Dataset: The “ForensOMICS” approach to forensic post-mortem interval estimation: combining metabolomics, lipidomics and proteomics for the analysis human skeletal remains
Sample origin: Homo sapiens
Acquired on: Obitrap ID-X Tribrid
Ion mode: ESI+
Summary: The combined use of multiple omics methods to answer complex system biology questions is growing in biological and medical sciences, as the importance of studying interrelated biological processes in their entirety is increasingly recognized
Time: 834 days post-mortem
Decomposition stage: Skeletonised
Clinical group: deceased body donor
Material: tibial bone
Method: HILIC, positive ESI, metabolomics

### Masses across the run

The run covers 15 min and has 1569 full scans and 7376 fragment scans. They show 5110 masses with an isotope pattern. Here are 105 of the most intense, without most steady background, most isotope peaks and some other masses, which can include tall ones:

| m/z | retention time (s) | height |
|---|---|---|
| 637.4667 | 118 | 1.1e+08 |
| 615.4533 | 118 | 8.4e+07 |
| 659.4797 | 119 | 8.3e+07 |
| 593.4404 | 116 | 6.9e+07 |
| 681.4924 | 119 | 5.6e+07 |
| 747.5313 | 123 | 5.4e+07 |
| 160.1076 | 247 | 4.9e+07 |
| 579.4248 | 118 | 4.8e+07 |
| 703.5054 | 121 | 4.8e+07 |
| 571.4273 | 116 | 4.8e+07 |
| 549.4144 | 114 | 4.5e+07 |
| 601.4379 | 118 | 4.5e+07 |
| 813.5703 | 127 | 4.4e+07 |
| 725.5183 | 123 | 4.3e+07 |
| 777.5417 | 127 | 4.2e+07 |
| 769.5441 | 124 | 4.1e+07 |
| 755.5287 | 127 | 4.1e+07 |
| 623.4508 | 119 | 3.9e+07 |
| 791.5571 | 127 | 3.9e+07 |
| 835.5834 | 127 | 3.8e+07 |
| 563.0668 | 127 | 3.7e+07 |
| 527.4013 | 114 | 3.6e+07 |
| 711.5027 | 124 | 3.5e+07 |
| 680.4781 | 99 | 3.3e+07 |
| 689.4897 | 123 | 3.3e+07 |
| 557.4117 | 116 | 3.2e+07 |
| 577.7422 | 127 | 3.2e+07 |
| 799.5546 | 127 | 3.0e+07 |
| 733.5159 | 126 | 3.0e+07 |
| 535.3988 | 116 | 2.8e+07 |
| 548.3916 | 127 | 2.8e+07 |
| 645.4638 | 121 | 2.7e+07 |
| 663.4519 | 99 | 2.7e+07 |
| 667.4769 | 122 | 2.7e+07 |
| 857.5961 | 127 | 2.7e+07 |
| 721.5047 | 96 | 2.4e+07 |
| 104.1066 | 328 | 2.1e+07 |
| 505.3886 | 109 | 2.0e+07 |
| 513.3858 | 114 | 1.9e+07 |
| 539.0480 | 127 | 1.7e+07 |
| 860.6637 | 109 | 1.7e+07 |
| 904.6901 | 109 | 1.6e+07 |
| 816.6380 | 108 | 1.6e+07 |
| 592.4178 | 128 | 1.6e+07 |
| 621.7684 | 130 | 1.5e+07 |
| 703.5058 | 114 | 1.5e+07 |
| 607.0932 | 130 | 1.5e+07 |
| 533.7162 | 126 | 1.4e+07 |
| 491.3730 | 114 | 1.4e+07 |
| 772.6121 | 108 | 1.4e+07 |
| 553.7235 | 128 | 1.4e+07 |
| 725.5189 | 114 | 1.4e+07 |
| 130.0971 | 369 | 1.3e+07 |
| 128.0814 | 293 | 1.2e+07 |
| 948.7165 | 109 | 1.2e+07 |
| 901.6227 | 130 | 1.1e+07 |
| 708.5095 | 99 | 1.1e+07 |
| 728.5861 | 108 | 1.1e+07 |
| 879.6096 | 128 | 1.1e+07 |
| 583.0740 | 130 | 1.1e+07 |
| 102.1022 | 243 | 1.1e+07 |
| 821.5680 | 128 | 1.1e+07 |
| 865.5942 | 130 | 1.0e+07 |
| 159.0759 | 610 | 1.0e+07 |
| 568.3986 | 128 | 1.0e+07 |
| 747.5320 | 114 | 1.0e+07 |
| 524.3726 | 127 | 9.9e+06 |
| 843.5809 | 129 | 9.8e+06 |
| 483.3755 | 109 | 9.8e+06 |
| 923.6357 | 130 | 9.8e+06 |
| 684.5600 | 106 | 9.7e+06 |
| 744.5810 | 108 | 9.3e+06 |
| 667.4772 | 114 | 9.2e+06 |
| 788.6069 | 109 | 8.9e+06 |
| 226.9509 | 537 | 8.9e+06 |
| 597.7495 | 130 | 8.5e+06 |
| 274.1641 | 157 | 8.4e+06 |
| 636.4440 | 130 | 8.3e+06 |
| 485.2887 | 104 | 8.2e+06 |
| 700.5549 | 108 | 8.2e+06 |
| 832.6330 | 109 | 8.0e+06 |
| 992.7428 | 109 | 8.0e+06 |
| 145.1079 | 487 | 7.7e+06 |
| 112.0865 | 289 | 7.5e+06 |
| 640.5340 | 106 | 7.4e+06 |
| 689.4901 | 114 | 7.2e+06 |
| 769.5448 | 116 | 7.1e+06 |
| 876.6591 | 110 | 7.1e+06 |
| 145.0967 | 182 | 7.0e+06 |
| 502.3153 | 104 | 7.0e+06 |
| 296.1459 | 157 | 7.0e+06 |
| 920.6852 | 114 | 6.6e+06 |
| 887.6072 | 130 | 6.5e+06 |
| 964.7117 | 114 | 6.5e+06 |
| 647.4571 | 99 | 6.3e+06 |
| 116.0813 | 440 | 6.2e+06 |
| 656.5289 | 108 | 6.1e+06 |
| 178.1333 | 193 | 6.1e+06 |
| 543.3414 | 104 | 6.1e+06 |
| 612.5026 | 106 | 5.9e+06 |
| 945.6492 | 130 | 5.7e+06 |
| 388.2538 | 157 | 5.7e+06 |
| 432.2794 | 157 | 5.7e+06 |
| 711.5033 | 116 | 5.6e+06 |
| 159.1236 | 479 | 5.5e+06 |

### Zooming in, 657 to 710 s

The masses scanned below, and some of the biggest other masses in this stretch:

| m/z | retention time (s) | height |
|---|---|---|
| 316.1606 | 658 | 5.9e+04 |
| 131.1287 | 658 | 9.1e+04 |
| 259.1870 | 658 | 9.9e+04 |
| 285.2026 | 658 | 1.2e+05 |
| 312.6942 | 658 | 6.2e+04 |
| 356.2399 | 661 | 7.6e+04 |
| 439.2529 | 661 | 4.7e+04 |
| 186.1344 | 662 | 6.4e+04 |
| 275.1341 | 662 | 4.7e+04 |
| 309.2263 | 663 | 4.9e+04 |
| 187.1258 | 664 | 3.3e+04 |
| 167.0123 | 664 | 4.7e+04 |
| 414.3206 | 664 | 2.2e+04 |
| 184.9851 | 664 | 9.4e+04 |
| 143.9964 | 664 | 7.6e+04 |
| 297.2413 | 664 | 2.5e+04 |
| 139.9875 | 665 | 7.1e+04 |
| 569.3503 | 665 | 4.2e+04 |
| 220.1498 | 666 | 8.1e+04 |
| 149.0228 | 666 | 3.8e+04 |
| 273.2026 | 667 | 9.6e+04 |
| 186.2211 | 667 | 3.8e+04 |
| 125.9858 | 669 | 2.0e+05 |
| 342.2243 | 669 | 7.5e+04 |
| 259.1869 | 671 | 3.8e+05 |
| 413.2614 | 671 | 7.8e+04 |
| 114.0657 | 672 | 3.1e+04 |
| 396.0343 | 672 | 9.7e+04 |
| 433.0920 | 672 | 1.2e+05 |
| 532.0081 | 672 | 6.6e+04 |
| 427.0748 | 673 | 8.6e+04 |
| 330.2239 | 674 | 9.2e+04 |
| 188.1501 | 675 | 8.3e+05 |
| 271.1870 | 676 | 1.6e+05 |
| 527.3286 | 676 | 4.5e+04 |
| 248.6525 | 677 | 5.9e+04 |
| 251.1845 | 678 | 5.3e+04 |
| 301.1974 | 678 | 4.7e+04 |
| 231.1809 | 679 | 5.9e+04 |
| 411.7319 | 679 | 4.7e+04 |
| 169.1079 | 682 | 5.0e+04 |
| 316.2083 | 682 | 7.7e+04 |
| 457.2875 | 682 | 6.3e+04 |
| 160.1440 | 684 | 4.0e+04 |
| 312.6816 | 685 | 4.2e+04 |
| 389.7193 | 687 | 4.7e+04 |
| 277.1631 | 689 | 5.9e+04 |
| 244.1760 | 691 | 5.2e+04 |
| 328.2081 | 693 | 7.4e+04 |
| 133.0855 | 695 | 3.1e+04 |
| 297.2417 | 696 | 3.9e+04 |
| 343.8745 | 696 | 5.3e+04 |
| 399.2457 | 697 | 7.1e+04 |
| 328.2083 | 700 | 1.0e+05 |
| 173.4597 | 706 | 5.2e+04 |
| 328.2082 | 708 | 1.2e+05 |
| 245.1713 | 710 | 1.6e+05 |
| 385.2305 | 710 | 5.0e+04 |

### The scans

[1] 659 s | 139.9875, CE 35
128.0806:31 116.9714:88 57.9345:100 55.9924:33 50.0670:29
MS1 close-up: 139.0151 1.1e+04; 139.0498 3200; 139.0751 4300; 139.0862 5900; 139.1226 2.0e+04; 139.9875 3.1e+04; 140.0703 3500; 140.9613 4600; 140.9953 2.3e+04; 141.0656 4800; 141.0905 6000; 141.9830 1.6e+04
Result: Reads as inorganic or metal-containing ion. This scan alone may not settle the call. Estimated probability 0.78.

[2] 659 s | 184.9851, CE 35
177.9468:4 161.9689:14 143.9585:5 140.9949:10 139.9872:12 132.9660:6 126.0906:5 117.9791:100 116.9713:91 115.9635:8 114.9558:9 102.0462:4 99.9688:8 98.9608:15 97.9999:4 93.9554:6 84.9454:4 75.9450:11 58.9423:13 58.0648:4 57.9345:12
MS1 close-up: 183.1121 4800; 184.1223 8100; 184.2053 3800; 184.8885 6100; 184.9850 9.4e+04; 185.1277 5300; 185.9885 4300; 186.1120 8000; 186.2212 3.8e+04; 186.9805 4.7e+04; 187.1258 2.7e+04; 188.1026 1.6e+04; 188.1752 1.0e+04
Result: Reads as inorganic or metal-containing ion. Estimated probability 0.80.

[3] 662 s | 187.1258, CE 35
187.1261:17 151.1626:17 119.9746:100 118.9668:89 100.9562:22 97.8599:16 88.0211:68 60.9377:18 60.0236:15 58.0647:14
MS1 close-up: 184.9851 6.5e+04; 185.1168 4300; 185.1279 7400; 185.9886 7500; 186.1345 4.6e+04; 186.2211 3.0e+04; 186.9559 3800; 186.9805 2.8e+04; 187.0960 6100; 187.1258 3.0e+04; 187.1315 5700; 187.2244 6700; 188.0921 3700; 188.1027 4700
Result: Tentative composition C9H19N2S+. Much of the strong signal is not assigned to this ion. The spectrum may be mixed.

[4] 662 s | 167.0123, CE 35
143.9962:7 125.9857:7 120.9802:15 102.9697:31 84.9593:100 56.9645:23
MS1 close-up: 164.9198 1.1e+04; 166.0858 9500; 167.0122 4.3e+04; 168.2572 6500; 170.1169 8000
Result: Probably not a sample metabolite as such: calcium adduct ion, CaC5H7N2O2+. Estimated probability 0.75.

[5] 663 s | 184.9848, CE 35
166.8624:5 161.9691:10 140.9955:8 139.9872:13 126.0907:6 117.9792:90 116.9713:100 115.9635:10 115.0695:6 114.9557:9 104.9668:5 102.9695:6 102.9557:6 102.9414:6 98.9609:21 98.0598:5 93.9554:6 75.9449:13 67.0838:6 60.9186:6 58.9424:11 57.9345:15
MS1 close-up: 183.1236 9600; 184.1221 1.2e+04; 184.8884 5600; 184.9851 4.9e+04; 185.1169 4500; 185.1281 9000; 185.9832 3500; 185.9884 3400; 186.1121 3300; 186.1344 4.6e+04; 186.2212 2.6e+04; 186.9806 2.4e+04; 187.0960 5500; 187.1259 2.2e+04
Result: Reads as inorganic or metal-containing ion. Estimated probability 0.80.

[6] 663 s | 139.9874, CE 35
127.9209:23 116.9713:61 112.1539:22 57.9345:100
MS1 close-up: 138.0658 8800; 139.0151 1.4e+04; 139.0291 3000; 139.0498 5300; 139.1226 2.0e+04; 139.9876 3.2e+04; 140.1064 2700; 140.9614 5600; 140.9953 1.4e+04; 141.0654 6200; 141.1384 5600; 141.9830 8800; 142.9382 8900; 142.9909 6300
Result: Reads as inorganic or metal-containing ion. Estimated probability 0.65.

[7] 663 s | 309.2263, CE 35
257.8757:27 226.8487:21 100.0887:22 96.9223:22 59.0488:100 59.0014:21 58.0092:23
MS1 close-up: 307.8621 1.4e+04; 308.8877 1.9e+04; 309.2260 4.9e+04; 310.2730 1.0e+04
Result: [M+H]+ of C15H32O6; best candidate, uncertain: PPG (5), CC(O)COC(C)COC(C)COC(C)COC(C)CO. Estimated probability 0.57.
Possible structures for C15H32O6 [M+H]+ (probability):
- 0.57 PPG (5), CC(O)COC(C)COC(C)COC(C)COC(C)CO
- 0.43 not listed
Peaks:
- 59.0488: C3H7O+

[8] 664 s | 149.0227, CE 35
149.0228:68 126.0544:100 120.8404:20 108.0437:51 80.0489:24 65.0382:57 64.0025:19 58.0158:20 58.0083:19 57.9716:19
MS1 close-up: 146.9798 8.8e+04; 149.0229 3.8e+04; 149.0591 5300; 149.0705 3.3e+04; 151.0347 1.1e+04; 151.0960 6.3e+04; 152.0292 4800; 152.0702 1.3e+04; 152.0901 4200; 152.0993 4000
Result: Tentative composition C8H5O3+. Much of the strong signal is not assigned to this ion.

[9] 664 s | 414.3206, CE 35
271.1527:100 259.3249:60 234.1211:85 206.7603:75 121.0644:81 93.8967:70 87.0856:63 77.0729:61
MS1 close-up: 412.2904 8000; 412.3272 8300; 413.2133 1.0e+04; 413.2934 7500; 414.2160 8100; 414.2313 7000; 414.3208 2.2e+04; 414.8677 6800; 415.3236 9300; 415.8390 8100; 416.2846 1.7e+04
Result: Tentative composition C23H44NO5+. This scan alone may not settle the call. Much of the strong signal is not assigned to this ion. The spectrum may be mixed.

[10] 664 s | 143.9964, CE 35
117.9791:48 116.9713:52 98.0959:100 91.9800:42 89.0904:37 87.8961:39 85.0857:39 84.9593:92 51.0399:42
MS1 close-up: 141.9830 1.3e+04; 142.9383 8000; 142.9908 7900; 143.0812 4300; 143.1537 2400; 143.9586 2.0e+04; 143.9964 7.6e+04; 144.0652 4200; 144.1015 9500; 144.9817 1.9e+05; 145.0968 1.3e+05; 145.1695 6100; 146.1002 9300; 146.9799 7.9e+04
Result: Reads as inorganic or metal-containing ion. This scan alone may not settle the call. Estimated probability 0.78.

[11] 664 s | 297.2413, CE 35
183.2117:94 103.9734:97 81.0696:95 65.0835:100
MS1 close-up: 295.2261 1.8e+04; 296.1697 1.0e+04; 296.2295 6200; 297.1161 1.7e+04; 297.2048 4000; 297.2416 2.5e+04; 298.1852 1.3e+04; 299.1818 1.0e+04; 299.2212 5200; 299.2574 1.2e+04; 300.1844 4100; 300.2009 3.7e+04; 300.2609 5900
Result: Tentative composition C18H33O3+.

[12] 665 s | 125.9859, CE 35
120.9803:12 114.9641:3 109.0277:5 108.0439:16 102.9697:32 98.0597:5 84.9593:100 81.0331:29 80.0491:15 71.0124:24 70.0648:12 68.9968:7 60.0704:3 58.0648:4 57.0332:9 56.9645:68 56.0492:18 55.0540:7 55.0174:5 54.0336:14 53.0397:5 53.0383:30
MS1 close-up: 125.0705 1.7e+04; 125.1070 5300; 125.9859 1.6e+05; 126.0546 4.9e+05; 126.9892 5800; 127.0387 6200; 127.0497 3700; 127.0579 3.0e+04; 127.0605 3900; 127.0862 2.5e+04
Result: Probably not a sample metabolite as such: calcium adduct ion, CaC3H4NO2+. Estimated probability 0.65. The spectrum may be mixed.

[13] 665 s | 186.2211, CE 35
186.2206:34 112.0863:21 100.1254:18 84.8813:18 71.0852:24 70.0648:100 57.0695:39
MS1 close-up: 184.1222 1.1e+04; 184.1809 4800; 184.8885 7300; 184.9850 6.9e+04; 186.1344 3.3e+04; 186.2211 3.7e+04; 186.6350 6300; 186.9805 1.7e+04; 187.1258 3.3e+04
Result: Composition C12H28N+; not identified further. The spectrum may be mixed.

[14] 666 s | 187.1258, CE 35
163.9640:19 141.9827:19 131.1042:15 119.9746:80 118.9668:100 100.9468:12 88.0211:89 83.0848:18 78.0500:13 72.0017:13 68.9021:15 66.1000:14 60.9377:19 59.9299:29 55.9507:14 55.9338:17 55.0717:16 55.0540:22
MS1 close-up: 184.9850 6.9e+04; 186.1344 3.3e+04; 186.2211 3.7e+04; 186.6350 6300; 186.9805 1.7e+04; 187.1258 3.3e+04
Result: Reads as inorganic or metal-containing ion. Estimated probability 0.80.

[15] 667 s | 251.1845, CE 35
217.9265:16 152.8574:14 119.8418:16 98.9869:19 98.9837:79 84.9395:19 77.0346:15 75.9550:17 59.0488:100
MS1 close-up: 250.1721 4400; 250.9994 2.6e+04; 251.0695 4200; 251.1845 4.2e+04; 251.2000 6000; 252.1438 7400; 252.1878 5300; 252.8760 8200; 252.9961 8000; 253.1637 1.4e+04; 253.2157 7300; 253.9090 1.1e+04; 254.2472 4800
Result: Tentative composition C12H27O5+. This scan alone may not settle the call. Much of the strong signal is not assigned to this ion.

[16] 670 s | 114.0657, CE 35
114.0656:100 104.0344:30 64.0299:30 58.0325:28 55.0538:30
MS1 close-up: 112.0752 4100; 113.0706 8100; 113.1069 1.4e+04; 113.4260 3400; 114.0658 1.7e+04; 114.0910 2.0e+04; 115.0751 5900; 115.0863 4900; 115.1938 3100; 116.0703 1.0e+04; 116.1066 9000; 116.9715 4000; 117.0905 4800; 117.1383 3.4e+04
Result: Likely formula C4H7N3O ([M+H]+, ion C4H8N3O+). The spectrum may be mixed.

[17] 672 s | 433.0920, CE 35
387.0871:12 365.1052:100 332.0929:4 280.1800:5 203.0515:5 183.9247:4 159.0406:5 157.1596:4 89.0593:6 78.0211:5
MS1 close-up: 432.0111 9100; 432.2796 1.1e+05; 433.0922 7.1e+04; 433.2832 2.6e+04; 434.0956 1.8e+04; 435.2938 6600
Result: Precursor loses CH2O2 to 387.0871.

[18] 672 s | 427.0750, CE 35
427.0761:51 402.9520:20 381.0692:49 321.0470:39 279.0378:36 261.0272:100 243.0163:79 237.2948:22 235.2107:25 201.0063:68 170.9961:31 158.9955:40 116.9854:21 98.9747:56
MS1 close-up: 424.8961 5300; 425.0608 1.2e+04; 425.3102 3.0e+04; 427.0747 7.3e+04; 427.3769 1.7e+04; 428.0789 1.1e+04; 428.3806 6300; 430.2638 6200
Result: Reads as metal adduct ion. Estimated probability 0.58.

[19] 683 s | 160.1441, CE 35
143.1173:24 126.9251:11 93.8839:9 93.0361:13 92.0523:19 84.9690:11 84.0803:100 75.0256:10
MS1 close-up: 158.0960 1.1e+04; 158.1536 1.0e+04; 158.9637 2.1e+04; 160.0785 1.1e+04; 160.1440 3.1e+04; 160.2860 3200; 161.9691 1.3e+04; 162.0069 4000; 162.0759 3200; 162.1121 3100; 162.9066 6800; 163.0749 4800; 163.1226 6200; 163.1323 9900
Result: Composition C7H18N3O+; not identified further. This scan alone may not settle the call. Estimated probability 0.91.
Peaks:
- 143.1173: C7H15N2O+
- 84.0803: C5H10N+

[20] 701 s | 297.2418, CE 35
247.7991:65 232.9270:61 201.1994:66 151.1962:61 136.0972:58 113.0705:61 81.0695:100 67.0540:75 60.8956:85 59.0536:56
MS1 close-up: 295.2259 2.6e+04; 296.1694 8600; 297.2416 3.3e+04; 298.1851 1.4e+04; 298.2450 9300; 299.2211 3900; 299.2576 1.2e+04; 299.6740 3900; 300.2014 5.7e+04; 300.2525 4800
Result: Tentative composition C18H33O3+. Much of the strong signal is not assigned to this ion.

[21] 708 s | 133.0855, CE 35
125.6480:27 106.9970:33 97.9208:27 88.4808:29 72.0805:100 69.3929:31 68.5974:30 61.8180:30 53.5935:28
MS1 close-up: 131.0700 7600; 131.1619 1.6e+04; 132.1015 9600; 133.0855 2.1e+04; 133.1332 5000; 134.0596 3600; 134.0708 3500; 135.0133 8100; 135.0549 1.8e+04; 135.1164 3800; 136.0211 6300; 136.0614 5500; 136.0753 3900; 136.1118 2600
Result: Composition C6H13O3+; not identified further. Much of the strong signal is not assigned to this ion.

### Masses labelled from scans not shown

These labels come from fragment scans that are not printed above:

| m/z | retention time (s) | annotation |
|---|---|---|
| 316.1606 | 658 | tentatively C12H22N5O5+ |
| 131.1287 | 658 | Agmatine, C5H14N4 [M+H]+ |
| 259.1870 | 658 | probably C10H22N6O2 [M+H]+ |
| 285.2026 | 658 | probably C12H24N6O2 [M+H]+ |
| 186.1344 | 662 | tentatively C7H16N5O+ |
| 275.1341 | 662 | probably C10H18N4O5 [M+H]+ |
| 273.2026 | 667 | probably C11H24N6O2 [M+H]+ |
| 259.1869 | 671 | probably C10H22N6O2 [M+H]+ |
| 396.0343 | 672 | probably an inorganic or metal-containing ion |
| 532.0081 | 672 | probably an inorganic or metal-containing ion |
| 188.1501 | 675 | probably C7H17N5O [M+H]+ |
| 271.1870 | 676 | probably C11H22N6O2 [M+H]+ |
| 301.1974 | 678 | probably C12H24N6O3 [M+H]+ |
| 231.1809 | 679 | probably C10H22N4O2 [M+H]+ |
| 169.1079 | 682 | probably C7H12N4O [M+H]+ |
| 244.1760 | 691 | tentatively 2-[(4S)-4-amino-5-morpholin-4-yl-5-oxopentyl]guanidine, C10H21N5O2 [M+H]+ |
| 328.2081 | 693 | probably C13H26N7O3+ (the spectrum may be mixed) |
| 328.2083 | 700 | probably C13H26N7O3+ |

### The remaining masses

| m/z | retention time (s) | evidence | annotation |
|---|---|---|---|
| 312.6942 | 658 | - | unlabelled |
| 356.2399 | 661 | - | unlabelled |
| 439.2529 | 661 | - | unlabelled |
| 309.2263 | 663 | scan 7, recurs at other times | tentatively PPG (5), C15H32O6 [M+H]+, usually a lab contaminant (perhaps background, or a peak's tail) |
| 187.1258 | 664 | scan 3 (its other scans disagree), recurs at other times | tentatively C9H19N2S+ (the spectrum may be mixed) (perhaps background, or a peak's tail) |
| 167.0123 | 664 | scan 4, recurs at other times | probably a calcium adduct ion (perhaps background, or a peak's tail) |
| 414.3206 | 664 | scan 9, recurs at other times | tentatively C23H44NO5+ (the spectrum may be mixed) (perhaps background, or a peak's tail) |
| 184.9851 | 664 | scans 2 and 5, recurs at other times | probably an inorganic or metal-containing ion (perhaps background, or a peak's tail) |
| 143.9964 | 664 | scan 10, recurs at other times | probably an inorganic or metal-containing ion (perhaps background, or a peak's tail) |
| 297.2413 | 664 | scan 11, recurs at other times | tentatively C18H33O3+ (perhaps background, or a peak's tail) |
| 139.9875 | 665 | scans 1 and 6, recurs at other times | probably an inorganic or metal-containing ion (perhaps background, or a peak's tail) |
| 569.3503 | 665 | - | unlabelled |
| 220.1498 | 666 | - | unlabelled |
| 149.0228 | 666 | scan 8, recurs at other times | tentatively C8H5O3+ (the spectrum may be mixed) (perhaps background, or a peak's tail) |
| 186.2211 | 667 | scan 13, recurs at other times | probably C12H28N+ (the spectrum may be mixed) (perhaps background, or a peak's tail) |
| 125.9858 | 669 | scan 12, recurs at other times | probably a calcium adduct ion (perhaps background, or a peak's tail) |
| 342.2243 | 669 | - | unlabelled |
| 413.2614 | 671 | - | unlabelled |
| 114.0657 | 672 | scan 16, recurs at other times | probably C4H7N3O [M+H]+ (the spectrum may be mixed) (perhaps background, or a peak's tail) |
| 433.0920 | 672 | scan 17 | unlabelled |
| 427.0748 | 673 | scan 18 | probably a metal adduct ion |
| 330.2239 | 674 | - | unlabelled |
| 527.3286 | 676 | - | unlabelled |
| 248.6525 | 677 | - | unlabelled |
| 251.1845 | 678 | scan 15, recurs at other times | tentatively C12H27O5+ (the spectrum may be mixed) (perhaps background, or a peak's tail) |
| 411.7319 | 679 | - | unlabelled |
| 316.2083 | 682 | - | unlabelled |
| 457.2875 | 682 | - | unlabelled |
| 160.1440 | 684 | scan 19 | probably C7H18N3O+ |
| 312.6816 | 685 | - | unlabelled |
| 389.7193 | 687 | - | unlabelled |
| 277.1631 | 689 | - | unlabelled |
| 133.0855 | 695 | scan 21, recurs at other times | probably C6H13O3+ (the spectrum may be mixed) (perhaps background, or a peak's tail) |
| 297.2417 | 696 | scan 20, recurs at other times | tentatively C18H33O3+ (the spectrum may be mixed) (perhaps background, or a peak's tail) |
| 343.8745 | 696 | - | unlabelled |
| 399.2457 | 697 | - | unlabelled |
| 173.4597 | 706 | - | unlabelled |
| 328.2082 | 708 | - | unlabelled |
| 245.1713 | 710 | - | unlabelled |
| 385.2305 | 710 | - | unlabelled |